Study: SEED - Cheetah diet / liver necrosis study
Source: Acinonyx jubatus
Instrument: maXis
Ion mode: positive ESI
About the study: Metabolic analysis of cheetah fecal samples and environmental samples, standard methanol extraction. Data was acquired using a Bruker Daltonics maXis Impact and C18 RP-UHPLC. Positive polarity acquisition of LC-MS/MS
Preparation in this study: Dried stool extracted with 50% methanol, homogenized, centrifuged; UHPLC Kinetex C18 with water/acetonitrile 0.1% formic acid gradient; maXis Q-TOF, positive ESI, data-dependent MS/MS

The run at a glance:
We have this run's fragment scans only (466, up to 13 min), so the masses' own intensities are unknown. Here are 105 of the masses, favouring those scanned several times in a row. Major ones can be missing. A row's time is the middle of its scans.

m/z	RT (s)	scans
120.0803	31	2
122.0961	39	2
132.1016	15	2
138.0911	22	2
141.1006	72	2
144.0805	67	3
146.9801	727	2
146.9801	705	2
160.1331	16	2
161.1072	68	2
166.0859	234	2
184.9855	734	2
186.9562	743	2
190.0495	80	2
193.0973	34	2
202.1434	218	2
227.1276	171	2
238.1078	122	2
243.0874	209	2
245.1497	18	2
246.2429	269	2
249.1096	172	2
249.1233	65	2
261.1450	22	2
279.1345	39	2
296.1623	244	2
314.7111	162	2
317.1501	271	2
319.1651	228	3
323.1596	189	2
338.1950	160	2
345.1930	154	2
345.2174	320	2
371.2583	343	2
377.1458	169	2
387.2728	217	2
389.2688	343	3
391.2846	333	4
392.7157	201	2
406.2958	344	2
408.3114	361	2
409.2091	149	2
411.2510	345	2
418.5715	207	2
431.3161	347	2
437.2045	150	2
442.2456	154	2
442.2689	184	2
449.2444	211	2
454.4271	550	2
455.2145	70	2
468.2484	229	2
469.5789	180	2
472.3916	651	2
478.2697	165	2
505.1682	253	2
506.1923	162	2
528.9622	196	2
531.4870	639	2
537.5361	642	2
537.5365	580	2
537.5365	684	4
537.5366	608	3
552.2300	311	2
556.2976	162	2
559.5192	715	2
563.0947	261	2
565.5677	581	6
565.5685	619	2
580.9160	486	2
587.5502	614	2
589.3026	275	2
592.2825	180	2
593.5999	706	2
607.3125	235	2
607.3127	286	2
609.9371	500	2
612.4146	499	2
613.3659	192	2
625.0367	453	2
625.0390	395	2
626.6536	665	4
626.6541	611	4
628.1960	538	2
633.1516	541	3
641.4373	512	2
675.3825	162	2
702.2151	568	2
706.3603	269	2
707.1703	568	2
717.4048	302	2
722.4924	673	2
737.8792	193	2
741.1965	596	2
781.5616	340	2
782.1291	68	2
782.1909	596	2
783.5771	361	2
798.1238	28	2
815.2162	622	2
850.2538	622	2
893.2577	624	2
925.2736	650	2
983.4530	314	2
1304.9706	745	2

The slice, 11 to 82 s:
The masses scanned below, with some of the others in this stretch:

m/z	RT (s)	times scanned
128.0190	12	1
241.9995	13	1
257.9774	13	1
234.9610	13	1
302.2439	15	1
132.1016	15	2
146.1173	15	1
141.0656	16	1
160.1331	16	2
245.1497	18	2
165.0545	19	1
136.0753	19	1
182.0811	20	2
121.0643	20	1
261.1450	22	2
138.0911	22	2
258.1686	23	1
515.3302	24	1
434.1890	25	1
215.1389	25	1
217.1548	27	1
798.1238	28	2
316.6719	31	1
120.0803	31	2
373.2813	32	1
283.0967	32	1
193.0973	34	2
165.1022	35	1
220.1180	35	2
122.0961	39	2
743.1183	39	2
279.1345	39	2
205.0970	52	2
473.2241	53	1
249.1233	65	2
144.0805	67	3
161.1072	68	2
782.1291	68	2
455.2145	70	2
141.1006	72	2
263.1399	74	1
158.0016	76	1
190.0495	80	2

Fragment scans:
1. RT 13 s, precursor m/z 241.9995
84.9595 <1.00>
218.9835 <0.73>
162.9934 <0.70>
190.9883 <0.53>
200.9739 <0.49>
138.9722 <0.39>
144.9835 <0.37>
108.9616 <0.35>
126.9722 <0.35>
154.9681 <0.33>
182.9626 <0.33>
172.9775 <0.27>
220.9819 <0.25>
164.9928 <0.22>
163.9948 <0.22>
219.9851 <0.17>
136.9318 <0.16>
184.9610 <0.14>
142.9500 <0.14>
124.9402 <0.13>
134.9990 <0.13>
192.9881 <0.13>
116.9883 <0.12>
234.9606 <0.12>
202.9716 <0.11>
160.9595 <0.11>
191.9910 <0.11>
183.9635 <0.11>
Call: Reads as inorganic or metal-containing ion.

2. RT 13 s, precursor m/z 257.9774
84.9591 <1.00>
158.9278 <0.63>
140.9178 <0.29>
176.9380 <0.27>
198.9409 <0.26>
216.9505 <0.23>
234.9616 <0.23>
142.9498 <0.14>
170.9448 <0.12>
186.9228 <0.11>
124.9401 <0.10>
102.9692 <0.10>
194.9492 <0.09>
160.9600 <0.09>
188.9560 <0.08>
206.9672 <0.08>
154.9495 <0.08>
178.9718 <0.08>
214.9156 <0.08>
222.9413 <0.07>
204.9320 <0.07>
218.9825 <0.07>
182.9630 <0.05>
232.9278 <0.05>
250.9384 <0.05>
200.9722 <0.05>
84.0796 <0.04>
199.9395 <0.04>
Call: Reads as inorganic or metal-containing ion.

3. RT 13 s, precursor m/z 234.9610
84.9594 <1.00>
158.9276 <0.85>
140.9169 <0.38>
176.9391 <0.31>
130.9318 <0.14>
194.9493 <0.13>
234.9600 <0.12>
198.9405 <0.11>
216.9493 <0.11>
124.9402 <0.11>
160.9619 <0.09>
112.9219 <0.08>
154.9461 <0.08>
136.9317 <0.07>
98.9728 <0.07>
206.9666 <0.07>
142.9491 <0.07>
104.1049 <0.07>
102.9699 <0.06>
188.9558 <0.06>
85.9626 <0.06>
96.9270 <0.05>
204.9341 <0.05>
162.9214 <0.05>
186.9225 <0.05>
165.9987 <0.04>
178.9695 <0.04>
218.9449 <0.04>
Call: Reads as inorganic or metal-containing ion.

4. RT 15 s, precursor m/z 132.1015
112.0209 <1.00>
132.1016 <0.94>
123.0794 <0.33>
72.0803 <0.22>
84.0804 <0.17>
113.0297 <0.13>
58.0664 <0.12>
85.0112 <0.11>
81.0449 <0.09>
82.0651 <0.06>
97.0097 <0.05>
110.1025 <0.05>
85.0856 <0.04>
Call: Mass differences fit C2H4O2 to 72.0803. Fragments: 84.0804 C5H10N+, 72.0803 C4H10N+. Ion C6H14NO2+, likely [M+H]+ of C6H13NO2; structure open. Some main peaks are unassigned, so the spectrum may be mixed.

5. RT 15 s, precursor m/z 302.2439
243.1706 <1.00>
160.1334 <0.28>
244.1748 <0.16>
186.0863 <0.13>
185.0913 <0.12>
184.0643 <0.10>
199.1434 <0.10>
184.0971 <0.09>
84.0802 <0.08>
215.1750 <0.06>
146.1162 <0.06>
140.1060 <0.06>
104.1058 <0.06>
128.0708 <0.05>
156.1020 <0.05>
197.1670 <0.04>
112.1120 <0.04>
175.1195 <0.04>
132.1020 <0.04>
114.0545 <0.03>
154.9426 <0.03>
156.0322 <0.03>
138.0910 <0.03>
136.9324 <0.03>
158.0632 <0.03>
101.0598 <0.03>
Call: Mass differences fit C3H9N to 243.1706. Peaks explained: 243.1706 C12H23N2O3+, 199.1434 C10H19N2O2+, 160.1334 C8H18NO2+. Ion formula probably C15H32N3O3+.

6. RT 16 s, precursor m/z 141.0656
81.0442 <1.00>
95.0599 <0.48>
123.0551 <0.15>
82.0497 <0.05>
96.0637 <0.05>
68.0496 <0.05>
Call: Mass differences fit H2O to 123.0551, CH2O2 to 95.0599, C2H4O2 to 81.0442. Likely imidazole propionate, O=C(O)CCc1c[nH]cn1 (C6H8N2O2, [M+H]+).
Ranked candidates for C6H8N2O2 [M+H]+:
  imidazole propionate, O=C(O)CCc1c[nH]cn1 (0.71)
  other (0.29)

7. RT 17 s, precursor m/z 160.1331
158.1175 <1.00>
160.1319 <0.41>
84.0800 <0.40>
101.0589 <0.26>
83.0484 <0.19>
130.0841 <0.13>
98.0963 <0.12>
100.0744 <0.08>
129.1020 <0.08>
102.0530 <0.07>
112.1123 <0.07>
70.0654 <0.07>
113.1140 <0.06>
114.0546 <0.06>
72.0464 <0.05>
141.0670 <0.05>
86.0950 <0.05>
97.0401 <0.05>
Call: Mass differences fit C3H9N to 101.0589. Composition C8H18NO2+; not identified further.

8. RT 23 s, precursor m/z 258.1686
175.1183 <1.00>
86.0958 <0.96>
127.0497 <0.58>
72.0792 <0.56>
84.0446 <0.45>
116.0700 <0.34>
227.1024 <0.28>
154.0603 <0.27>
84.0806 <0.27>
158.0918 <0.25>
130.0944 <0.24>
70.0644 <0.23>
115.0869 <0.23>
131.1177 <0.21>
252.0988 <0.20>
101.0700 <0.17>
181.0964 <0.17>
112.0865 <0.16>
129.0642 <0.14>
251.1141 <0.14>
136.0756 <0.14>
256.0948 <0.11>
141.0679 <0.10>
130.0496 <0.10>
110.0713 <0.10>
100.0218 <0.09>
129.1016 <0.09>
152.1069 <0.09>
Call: Ion formula probably C13H24NO4+. This spectrum alone may not be enough to confirm it. Some main peaks are unassigned, so the spectrum may be mixed.

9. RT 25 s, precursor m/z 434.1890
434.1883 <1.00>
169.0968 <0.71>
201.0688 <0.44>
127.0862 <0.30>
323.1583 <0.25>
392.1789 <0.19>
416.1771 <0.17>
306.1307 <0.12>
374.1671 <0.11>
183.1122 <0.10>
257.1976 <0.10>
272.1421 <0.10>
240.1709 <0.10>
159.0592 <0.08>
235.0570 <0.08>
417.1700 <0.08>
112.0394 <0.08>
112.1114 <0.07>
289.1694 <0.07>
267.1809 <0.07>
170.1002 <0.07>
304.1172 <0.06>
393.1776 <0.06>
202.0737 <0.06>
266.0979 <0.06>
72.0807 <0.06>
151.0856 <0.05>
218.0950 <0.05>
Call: Mass differences fit H2O to 416.1771, C2H2O to 392.1789, C2H4O2 to 374.1671. Ion C17H32N5O4S2+, likely [M+H]+ of C17H31N5O4S2; structure open.

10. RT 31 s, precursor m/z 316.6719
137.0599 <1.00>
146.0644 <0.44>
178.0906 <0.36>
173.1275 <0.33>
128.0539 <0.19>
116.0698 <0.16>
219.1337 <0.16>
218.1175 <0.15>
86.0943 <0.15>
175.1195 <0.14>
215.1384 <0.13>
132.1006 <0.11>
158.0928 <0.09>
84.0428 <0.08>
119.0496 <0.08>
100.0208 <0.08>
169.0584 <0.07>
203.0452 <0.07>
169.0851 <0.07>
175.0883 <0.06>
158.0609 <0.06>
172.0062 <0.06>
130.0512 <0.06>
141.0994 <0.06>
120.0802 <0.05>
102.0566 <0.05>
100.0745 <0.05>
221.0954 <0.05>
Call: Low-mass fragments fit 116.0698 C5H10NO2+.

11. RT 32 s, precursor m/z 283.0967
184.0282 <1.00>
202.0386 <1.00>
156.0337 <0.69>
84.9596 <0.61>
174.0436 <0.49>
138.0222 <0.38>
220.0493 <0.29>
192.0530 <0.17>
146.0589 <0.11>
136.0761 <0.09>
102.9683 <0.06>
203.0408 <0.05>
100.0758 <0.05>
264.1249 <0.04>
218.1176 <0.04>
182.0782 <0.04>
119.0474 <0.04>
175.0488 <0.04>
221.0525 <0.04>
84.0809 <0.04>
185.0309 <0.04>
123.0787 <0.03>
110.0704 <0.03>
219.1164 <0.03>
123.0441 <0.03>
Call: Probably not a sample metabolite as such: calcium adduct ion, CaC11H19N2O4+.

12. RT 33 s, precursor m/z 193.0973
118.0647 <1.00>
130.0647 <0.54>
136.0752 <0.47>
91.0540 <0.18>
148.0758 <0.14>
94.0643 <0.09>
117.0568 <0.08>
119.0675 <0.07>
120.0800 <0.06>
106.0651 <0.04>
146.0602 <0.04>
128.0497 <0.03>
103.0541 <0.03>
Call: Mass differences fit CH3NO to 148.0758, C2H5NO2 to 118.0647. Likely N-(2-acetylphenyl)-2-aminoacetamide, CC(=O)c1ccccc1NC(=O)CN (C10H12N2O2, [M+H]+).
Ranked candidates for C10H12N2O2 [M+H]+:
  N-(2-acetylphenyl)-2-aminoacetamide, CC(=O)c1ccccc1NC(=O)CN (0.77)
  other (0.23)

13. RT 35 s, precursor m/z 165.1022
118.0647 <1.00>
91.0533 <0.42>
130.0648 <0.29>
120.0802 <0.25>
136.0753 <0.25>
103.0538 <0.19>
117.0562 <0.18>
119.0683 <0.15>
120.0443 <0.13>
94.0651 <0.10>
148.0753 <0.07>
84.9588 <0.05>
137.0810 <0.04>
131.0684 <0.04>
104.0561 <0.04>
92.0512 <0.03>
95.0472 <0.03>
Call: Mass differences fit H2O + NH3 to 130.0648, CH3NO to 120.0802, C2H7N to 120.0443. Likely Kynuramine, NCCC(=O)c1ccccc1N (C9H12N2O, [M+H]+).
Ranked candidates for C9H12N2O [M+H]+:
  Kynuramine, NCCC(=O)c1ccccc1N (0.77)
  other (0.23)

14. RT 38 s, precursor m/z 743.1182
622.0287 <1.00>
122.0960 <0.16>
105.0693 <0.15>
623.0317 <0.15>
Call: Low-mass fragments fit 122.0960 C8H12N+, 105.0693 C8H9+.

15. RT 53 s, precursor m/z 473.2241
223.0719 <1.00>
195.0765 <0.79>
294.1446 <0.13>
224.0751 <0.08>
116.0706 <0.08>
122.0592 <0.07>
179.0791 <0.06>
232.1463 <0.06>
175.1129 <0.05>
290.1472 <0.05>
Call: Ion formula probably C20H33N4O9+. This ion alone may not settle the call.

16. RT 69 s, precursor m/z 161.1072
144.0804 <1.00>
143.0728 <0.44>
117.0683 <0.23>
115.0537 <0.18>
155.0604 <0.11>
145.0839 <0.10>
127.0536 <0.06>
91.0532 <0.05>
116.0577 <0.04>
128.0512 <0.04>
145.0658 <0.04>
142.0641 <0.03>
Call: Mass differences fit NH3 to 144.0804. Assigned ions: 144.0804 C10H10N+, 115.0537 C9H7+, 91.0532 C7H7+. Likely Tryptamine, NCCc1c[nH]c2ccccc12 (C10H12N2, [M+H]+).
Ranked candidates for C10H12N2 [M+H]+:
  Tryptamine, NCCc1c[nH]c2ccccc12 (0.83)
  other (0.17)

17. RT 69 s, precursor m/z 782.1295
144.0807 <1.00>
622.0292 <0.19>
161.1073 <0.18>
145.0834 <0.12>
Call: Low-mass fragments fit 161.1073 C10H13N2+, 144.0807 C10H10N+.

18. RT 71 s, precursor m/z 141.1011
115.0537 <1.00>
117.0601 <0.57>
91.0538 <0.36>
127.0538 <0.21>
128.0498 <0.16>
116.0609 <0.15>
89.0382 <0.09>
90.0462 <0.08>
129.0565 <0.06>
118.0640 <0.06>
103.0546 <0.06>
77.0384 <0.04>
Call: Unknown.

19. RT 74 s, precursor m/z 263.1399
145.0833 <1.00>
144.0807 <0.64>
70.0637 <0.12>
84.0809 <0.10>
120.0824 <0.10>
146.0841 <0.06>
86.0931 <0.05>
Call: Low-mass fragments fit 144.0807 C10H10N+, 84.0809 C5H10N+.

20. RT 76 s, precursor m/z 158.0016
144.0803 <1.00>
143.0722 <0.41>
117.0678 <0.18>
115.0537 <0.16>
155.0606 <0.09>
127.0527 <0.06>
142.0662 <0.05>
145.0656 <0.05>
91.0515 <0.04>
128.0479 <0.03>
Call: No annotation.

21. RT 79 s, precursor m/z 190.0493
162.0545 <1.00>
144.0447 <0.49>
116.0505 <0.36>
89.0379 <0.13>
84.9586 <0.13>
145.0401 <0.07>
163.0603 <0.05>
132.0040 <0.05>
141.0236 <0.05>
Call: Mass differences fit CO to 162.0545. Fragment formulas: 162.0545 C9H8NO2+, 144.0447 C9H6NO+, 89.0379 C7H5+. Likely Kynurenic acid, O=C(O)c1cc(=O)c2ccccc2[nH]1 (C10H7NO3, [M+H]+).
Ranked candidates for C10H7NO3 [M+H]+:
  Kynurenic acid, O=C(O)c1cc(=O)c2ccccc2[nH]1 (0.77)
  8-hydroxy-2-quinolinecarboxylic acid, O=C(O)c1ccc2cccc(O)c2n1 (0.05)
  other (0.18)

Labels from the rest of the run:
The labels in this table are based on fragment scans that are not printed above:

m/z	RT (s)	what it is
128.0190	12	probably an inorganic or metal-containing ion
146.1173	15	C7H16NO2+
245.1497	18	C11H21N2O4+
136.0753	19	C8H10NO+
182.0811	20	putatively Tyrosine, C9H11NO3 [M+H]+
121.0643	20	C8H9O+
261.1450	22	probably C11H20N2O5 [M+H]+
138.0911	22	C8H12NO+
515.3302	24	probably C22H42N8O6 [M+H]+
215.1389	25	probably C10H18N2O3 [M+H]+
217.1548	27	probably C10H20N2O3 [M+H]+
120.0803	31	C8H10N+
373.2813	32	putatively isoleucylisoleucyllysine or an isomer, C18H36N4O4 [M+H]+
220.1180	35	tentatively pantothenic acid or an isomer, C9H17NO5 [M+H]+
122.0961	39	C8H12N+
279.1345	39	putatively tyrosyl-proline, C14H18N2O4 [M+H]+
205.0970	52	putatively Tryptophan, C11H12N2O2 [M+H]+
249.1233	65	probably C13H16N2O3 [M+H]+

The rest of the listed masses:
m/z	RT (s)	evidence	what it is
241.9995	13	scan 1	probably an inorganic or metal-containing ion
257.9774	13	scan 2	probably an inorganic or metal-containing ion
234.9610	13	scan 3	probably an inorganic or metal-containing ion
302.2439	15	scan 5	tentatively C15H32N3O3+
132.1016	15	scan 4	probably C6H13NO2 [M+H]+ (the spectrum may be mixed)
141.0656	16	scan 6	likely imidazole propionate, C6H8N2O2 [M+H]+
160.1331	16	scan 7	probably C8H18NO2+
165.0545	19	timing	probably [M+H-NH3]+ of the molecule that gives 182.0811 (putatively Tyrosine)
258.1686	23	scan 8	tentatively C13H24NO4+ (the spectrum may be mixed)
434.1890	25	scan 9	probably C17H31N5O4S2 [M+H]+
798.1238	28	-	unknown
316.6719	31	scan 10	unknown
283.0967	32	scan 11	probably a calcium adduct ion
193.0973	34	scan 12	likely N-(2-acetylphenyl)-2-aminoacetamide, C10H12N2O2 [M+H]+
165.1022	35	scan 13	likely Kynuramine, C9H12N2O [M+H]+
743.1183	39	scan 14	unknown
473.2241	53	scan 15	tentatively C20H33N4O9+
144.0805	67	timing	probably [M+H-NH3]+ of the molecule that gives 161.1072 (likely Tryptamine)
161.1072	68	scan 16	likely Tryptamine, C10H12N2 [M+H]+
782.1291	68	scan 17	unknown
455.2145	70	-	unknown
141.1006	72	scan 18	unknown
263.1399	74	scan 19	unknown
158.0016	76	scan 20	unknown
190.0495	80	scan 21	likely Kynurenic acid, C10H7NO3 [M+H]+

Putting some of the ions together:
- At 20 s, 2 masses probably come from one molecule, putatively Tyrosine (C9H11NO3): 182.0811 [M+H]+ and 165.0545 [M+H-NH3]+.
- At 68 s, 2 masses probably come from one molecule, likely Tryptamine (C10H12N2): 161.1072 [M+H]+ and 144.0805 [M+H-NH3]+.